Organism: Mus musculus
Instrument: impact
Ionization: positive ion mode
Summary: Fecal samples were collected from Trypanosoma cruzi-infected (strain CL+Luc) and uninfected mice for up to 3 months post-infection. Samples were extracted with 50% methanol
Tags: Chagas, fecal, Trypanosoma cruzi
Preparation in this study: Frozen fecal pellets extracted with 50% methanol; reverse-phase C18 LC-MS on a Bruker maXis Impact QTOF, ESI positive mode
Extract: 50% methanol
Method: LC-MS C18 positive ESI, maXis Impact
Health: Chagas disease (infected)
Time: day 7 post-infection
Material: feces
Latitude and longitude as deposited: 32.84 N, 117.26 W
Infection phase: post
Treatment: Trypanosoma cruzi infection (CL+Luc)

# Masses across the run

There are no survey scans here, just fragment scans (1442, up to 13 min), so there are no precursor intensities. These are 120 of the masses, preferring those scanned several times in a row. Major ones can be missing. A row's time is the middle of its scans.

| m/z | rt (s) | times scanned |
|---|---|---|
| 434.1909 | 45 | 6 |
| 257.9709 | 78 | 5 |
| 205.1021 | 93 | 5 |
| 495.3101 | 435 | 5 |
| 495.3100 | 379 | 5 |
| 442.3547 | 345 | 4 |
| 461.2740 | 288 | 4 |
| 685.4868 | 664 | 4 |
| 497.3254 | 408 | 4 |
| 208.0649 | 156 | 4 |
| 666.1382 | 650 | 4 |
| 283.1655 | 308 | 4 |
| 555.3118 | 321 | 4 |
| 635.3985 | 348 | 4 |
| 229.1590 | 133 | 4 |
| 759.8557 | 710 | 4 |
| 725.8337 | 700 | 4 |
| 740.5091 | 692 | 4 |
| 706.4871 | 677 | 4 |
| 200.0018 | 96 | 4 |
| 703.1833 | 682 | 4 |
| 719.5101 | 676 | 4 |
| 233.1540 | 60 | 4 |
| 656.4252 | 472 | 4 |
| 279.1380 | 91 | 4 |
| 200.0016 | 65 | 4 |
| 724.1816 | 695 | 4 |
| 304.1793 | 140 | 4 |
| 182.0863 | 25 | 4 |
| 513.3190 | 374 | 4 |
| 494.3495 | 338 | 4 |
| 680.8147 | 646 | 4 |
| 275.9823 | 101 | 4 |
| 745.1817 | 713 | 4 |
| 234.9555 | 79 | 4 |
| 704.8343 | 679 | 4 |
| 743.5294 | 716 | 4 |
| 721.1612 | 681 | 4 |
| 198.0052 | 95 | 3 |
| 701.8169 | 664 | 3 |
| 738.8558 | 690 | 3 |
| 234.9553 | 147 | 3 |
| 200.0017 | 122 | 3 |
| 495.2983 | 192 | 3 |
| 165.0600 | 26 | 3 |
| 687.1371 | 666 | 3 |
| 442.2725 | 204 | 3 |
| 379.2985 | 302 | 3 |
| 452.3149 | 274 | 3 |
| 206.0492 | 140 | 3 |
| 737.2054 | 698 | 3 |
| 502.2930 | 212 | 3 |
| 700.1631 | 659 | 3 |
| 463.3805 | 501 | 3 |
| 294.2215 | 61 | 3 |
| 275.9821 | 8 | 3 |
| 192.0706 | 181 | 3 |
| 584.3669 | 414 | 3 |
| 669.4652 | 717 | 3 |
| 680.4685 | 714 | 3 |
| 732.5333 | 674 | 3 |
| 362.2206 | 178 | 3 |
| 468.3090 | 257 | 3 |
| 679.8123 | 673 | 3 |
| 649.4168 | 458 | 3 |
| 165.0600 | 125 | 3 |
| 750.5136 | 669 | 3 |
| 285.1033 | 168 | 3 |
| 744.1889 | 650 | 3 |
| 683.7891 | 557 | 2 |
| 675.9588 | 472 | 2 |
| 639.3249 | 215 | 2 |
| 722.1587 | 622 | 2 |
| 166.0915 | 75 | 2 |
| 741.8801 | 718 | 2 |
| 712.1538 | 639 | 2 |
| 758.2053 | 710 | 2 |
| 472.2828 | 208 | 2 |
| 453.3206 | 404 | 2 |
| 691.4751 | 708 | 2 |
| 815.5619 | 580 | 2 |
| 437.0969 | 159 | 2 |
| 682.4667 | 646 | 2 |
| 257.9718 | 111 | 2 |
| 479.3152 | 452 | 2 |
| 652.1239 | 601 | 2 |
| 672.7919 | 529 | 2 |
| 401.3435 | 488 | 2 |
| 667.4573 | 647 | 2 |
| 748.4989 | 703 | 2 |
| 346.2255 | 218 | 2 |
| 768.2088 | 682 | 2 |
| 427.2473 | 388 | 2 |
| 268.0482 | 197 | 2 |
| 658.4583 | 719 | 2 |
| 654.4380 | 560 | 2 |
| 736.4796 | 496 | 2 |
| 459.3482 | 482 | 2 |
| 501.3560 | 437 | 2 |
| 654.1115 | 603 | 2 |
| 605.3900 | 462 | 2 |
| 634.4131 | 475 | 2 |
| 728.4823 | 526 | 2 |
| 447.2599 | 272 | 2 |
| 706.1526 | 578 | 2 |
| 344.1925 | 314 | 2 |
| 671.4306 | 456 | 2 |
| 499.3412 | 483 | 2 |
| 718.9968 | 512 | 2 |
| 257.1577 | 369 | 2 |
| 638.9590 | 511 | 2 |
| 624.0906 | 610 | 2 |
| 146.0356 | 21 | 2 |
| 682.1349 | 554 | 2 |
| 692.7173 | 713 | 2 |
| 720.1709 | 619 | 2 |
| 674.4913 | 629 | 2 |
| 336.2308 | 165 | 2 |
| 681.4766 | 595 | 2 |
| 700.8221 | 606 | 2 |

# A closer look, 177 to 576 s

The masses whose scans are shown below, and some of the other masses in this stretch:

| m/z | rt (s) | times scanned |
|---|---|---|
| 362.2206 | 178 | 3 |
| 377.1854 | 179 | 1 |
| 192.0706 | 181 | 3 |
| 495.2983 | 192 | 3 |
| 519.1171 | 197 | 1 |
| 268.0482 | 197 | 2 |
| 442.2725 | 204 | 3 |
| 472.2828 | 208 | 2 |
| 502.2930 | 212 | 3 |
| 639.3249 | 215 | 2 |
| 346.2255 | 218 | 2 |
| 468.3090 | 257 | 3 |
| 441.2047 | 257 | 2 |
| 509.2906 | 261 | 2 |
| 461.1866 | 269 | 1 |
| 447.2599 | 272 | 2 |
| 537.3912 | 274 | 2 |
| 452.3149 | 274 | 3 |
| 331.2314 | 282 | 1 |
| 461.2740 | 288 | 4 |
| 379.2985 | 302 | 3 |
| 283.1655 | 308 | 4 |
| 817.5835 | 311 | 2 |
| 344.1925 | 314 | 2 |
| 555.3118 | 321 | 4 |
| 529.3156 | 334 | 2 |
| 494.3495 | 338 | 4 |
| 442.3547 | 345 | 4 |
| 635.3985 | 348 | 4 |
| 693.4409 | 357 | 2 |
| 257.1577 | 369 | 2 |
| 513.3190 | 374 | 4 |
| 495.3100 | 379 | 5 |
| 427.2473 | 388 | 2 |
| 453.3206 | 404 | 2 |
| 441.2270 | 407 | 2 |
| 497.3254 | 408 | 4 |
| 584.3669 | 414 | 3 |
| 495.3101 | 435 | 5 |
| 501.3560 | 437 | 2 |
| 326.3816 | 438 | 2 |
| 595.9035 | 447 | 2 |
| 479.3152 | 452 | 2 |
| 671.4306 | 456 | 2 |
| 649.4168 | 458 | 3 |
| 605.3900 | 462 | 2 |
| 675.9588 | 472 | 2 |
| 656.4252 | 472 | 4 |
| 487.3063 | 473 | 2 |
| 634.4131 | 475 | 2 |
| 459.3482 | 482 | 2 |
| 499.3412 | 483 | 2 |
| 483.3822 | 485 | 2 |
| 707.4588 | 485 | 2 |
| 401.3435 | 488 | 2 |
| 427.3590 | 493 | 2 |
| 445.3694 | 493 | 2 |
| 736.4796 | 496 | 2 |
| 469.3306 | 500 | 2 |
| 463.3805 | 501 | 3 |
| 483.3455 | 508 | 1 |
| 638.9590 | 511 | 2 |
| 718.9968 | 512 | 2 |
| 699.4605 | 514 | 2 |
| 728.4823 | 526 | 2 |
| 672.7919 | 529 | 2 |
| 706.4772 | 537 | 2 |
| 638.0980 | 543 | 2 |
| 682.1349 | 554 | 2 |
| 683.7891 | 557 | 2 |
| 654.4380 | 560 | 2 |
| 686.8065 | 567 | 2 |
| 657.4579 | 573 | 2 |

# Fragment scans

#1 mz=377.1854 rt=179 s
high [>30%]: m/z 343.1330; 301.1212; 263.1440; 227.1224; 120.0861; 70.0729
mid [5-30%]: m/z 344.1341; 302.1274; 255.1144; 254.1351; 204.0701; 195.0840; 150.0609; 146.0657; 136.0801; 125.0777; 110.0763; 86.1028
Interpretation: Ion formula probably C18H25N4O5+. A better scan would help confirm this.

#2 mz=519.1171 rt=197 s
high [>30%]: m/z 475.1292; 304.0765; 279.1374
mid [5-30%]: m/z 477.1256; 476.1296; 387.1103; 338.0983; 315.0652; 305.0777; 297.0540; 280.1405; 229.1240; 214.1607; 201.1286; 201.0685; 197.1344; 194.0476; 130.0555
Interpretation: Probably not a sample metabolite as such: iron adduct ion, FeC18H29N3O11+. A better scan would help confirm this. Confidence 0.68.

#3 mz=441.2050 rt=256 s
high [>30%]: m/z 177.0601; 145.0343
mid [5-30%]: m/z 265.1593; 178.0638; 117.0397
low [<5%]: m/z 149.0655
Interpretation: Best structure, with high confidence: Diferuloyl putrescine, COc1cc(C=CC(=O)NCCCCNC(=O)C=Cc2ccc(O)c(OC)c2)ccc1O (C24H28N2O6, [M+H]+). Confidence 0.93. Likely class: Cinnamic acids and derivatives.
Structure candidates for C24H28N2O6 [M+H]+, most likely first: Diferuloyl putrescine, COc1cc(C=CC(=O)NCCCCNC(=O)C=Cc2ccc(O)c(OC)c2)ccc1O (93%); something else (7%)
Peak assignments: m/z 265.1593 C19H21O+

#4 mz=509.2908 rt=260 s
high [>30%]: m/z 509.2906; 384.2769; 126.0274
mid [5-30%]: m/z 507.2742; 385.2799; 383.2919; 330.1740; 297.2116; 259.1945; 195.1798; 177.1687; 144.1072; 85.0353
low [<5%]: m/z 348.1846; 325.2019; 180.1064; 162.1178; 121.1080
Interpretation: Ion C23H45N2O8S+, likely [M+H]+ of C23H44N2O8S; structure open. Confidence 0.95.
Structure candidates for C23H44N2O8S [M+H]+, most likely first: C[N+](C)(C)CC(CC(=O)[O-])OC(=O)CCCCCCCCCCCCC(=O)NCCS(=O)(=O)O (in silico) (22%); something else (78%)
Peak assignments: m/z 180.1064 C7H18NO2S+; m/z 330.1740 C16H28NO4S+; m/z 348.1846 C16H30NO5S+; m/z 383.2919 C21H39N2O4+; m/z 384.2769 C21H38NO5+; m/z 509.2906 C23H45N2O8S+ precursor

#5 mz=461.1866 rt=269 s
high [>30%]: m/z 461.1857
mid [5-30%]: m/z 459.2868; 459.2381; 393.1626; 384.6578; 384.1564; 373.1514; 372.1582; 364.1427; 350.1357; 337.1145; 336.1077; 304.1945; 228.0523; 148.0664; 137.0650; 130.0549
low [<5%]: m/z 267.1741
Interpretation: Formula candidates: C22H29N4O5S+, score 0.08.

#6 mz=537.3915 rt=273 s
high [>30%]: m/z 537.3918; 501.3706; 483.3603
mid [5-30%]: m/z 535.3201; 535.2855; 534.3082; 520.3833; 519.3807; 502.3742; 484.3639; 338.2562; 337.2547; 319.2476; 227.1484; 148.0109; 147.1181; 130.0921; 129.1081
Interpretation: C30H52N2O6, [M+H]+: Lys-CA or an isomer (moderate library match). CC(CCC(=O)NC(CCCCN)C(=O)O)C1CCC2C3C(O)CC4CC(O)CCC4(C)C3CC(O)C12C Ambiguous: Lys-bMCA (CC(CCC(=O)NC(CCCCN)C(=O)O)C1CCC2C3C(O)C(O)C4CC(O)CCC4(C)C3CCC12C) fits too.
Peak assignments: m/z 147.1181 C11H15+; m/z 319.2476 C17H35O5+; m/z 483.3603 C30H47N2O3+ loss of 3 H2O; m/z 501.3706 C30H49N2O4+ loss of 2 H2O; m/z 519.3807 C30H51N2O5+ loss of H2O; m/z 537.3918 C30H53N2O6+ precursor

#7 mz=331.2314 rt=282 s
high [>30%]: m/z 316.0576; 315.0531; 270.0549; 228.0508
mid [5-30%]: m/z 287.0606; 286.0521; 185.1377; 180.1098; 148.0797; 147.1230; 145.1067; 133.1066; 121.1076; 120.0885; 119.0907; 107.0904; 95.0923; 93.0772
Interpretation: Ion formula probably C21H31O3+. A better scan would help confirm this. Much of the strong signal is not assigned to this ion.

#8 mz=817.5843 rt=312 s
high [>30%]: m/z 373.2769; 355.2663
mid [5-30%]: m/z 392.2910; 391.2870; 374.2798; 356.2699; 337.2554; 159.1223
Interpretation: Ion formula C48H81O10+; adduct and structure open. Confidence 1.00.
Peak assignments: m/z 337.2554 C24H33O+; m/z 355.2663 C24H35O2+; m/z 373.2769 C24H37O3+; m/z 391.2870 C24H39O4+

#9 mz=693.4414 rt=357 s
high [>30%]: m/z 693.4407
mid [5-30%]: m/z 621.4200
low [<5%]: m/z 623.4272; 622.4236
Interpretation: Ion C33H66NaO13+, likely [M+Na]+ of C33H66O13; structure open. This ion alone may not settle the call. Confidence 0.82.

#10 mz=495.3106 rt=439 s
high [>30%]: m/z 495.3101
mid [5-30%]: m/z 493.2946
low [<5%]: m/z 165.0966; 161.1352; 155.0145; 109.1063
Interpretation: Ion formula C24H48O8P+; adduct and structure open. A better scan would help confirm this.

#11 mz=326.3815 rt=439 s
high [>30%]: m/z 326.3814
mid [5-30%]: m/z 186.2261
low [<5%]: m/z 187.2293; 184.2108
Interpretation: Ion formula C22H48N+; adduct and structure open. A better scan would help confirm this.

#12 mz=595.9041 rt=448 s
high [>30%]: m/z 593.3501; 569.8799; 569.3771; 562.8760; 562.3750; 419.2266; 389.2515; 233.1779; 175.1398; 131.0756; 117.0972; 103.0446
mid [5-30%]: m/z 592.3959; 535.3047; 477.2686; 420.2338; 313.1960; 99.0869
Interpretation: No annotation.

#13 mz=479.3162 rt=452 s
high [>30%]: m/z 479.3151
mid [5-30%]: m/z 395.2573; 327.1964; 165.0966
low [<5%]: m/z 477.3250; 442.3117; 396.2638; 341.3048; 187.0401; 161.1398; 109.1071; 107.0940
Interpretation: Ion C29H44NaO4+, likely [M+Na]+ of C29H44O4; structure open. Confidence 0.76.
Structure candidates for C29H44O4 [M+Na]+, most likely first: CC(C)=CC(O)C(O)C(C)=CCCC(C)=CCCC1(C)CCc2c(C)c(O)c(C)c(C)c2O1 (in silico) (8%); CC(=CCCC(C)=CCCC1(C)CCc2c(C)c(O)c(C)c(C)c2O1)CCC=C(CO)CO (4%); something else (88%)
Peak assignments: m/z 187.0401 C11H7O3+; m/z 341.3048 C21H41O3+; m/z 479.3151 C29H44NaO4+ precursor

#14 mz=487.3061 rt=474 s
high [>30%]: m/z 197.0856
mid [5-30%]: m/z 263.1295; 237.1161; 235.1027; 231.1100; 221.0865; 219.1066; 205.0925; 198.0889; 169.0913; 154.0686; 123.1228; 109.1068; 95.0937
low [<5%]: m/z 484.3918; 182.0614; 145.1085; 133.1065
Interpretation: Ion formula probably C29H43O6+. Much of the strong signal is not assigned to this ion.

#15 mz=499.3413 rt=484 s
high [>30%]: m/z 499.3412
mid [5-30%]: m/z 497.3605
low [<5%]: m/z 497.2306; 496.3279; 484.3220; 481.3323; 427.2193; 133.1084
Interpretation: Ion formula probably C29H48NaO5+. A better scan would help confirm this.

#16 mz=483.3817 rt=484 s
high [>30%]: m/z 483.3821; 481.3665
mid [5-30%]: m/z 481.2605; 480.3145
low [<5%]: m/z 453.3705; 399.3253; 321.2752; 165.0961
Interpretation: Ion formula probably C30H52NaO3+. A better scan would help confirm this.

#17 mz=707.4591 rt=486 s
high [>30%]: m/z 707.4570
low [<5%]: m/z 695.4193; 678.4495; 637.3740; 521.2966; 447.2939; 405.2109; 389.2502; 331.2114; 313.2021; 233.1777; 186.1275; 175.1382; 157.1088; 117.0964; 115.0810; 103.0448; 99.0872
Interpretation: Ion formula probably C34H68NaO13+. A better scan would help confirm this.

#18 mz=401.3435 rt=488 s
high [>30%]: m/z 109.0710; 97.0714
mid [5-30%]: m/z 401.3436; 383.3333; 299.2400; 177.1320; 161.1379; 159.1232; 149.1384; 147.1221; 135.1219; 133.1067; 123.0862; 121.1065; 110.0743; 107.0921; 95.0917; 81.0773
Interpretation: Ion C27H45O2+, likely [M+H]+ of C27H44O2; structure open. Much of the strong signal is not assigned to this ion.

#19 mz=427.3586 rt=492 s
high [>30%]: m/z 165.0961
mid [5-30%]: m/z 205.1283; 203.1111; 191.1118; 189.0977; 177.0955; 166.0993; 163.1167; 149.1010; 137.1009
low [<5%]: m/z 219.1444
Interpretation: Ion formula probably C29H47O2+. A better scan would help confirm this. Much of the strong signal is not assigned to this ion.

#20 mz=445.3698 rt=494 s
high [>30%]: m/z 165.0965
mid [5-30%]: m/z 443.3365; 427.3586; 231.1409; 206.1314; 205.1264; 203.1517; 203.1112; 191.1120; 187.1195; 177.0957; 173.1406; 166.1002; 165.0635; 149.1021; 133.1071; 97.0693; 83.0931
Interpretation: Ion formula C29H49O3+; adduct and structure open. A better scan would help confirm this. Much of the strong signal is not assigned to this ion.

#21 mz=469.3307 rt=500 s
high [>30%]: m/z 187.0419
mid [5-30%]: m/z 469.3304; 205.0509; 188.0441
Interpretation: Ion formula probably C28H46NaO4+. This ion alone may not settle the call. Much of the strong signal is not assigned to this ion.

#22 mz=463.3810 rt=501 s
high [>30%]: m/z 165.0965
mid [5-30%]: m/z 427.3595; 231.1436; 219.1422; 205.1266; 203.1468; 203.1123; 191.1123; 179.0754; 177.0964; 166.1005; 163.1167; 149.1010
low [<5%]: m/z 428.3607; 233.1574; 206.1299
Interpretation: Ion formula probably C29H51O4+. This ion alone may not settle the call. Much of the strong signal is not assigned to this ion.

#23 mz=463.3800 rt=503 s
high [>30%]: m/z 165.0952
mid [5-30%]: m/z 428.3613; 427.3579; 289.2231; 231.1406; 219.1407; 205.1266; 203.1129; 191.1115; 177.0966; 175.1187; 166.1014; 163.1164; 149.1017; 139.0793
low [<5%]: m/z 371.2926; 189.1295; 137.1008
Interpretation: Ion formula probably C29H51O4+. This ion alone may not settle the call. Much of the strong signal is not assigned to this ion.

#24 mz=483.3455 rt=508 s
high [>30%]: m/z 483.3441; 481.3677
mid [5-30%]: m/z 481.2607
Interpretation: Ion formula probably C29H48NaO4+. This ion alone may not settle the call.

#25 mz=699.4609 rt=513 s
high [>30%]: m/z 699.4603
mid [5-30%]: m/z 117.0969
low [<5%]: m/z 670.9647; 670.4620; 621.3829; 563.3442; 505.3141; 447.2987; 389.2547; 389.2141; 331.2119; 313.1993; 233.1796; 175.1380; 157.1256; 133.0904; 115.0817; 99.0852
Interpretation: No confident match or formula.

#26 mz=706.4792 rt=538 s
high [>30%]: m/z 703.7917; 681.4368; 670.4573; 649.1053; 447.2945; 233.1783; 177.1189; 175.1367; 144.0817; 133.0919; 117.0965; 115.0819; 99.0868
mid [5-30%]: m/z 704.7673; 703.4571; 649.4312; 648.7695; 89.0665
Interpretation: Mass differences fit 2 H2O to 670.4573. By mass alone: 144.0817 C10H10N+.

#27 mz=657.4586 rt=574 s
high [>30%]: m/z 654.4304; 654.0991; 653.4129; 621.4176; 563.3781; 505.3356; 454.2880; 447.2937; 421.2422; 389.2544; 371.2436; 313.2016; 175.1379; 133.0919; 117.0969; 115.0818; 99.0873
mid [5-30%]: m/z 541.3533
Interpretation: Ion formula probably C34H66NaO10+. The call may need more than this one scan. Much of the strong signal is not assigned to this ion.

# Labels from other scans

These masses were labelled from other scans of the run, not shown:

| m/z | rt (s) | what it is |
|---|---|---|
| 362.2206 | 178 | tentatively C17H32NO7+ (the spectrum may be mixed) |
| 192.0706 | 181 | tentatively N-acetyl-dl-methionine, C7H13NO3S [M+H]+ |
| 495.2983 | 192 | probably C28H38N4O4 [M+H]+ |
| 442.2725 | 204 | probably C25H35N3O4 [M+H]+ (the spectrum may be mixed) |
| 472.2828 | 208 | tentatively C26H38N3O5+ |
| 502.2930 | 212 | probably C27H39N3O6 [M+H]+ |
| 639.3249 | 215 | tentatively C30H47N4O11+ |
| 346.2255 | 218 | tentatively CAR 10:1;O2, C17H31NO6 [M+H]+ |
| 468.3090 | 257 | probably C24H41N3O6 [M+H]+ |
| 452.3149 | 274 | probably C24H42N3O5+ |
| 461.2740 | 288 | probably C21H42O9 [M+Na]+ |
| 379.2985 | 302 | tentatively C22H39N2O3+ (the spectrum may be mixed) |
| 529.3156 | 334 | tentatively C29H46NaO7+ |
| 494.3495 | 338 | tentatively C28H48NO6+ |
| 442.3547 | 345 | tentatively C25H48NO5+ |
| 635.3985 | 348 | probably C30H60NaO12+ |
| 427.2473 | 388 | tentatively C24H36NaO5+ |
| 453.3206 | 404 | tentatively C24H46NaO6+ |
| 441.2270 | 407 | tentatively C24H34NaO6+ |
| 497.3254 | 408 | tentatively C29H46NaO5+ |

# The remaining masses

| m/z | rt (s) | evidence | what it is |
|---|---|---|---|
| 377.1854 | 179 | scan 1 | tentatively C18H25N4O5+ |
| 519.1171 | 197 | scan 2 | probably an iron adduct ion |
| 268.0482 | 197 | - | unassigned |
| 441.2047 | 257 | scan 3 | Diferuloyl putrescine, C24H28N2O6 [M+H]+ |
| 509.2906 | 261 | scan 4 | probably C23H44N2O8S [M+H]+ |
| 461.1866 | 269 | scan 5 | unassigned |
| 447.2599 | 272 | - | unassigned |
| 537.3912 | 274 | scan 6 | tentatively Lys-CA or an isomer, C30H52N2O6 [M+H]+ |
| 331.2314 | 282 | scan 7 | tentatively C21H31O3+ (the spectrum may be mixed) |
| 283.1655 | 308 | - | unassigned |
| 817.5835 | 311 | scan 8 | C48H81O10+ |
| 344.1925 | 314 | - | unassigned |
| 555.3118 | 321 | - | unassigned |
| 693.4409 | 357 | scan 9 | probably C33H66O13 [M+Na]+ |
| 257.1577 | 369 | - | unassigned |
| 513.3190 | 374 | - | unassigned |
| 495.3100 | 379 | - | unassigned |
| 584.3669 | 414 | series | probably a PEG-type polymer or detergent, one of a series with steps of C2H4O |
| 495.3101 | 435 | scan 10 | probably C24H48O8P+ |
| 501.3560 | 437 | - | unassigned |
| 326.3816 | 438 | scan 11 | probably C22H48N+ |
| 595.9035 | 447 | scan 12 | unassigned |
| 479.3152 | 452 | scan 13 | probably C29H44O4 [M+Na]+ |
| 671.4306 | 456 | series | probably a PEG-type polymer or detergent, one of a series with steps of C2H4O |
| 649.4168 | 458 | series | probably a PEG-type polymer or detergent, one of a series with steps of C2H4O |
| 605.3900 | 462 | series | probably a PEG-type polymer or detergent, one of a series with steps of C2H4O |
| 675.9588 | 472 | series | probably a PEG-type polymer or detergent, one of a series with steps of C2H4O |
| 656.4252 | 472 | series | probably a PEG-type polymer or detergent, one of a series with steps of C2H4O |
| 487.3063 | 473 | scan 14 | tentatively C29H43O6+ (the spectrum may be mixed) |
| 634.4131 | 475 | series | probably a PEG-type polymer or detergent, one of a series with steps of C2H4O |
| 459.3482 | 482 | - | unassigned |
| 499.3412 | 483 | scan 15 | tentatively C29H48NaO5+ |
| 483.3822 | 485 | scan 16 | tentatively C30H52NaO3+ |
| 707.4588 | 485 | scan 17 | tentatively C34H68NaO13+, in a PEG-type series, so probably a contaminant |
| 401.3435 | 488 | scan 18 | probably C27H44O2 [M+H]+ (the spectrum may be mixed) |
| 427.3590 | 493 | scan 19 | tentatively C29H47O2+ (the spectrum may be mixed) |
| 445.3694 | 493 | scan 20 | probably C29H49O3+ (the spectrum may be mixed) |
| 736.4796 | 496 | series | probably a PEG-type polymer or detergent, one of a series with steps of C2H4O |
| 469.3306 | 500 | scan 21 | tentatively C28H46NaO4+ (the spectrum may be mixed) |
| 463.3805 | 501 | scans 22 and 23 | tentatively C29H51O4+ (the spectrum may be mixed) |
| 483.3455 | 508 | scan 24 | tentatively C29H48NaO4+ |
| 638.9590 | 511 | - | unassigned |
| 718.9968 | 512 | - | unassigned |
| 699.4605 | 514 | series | probably a PEG-type polymer or detergent, one of a series with steps of C2H4O |
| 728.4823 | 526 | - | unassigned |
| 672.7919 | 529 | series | probably a PEG-type polymer or detergent, one of a series with steps of C2H4O |
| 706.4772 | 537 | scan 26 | unassigned |
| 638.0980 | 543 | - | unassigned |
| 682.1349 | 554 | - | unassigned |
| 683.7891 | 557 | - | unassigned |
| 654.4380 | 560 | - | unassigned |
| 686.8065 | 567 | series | probably a PEG-type polymer or detergent, one of a series with steps of C2H4O |
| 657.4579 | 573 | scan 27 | tentatively C34H66NaO10+ (the spectrum may be mixed), in a PEG-type series, so probably a contaminant |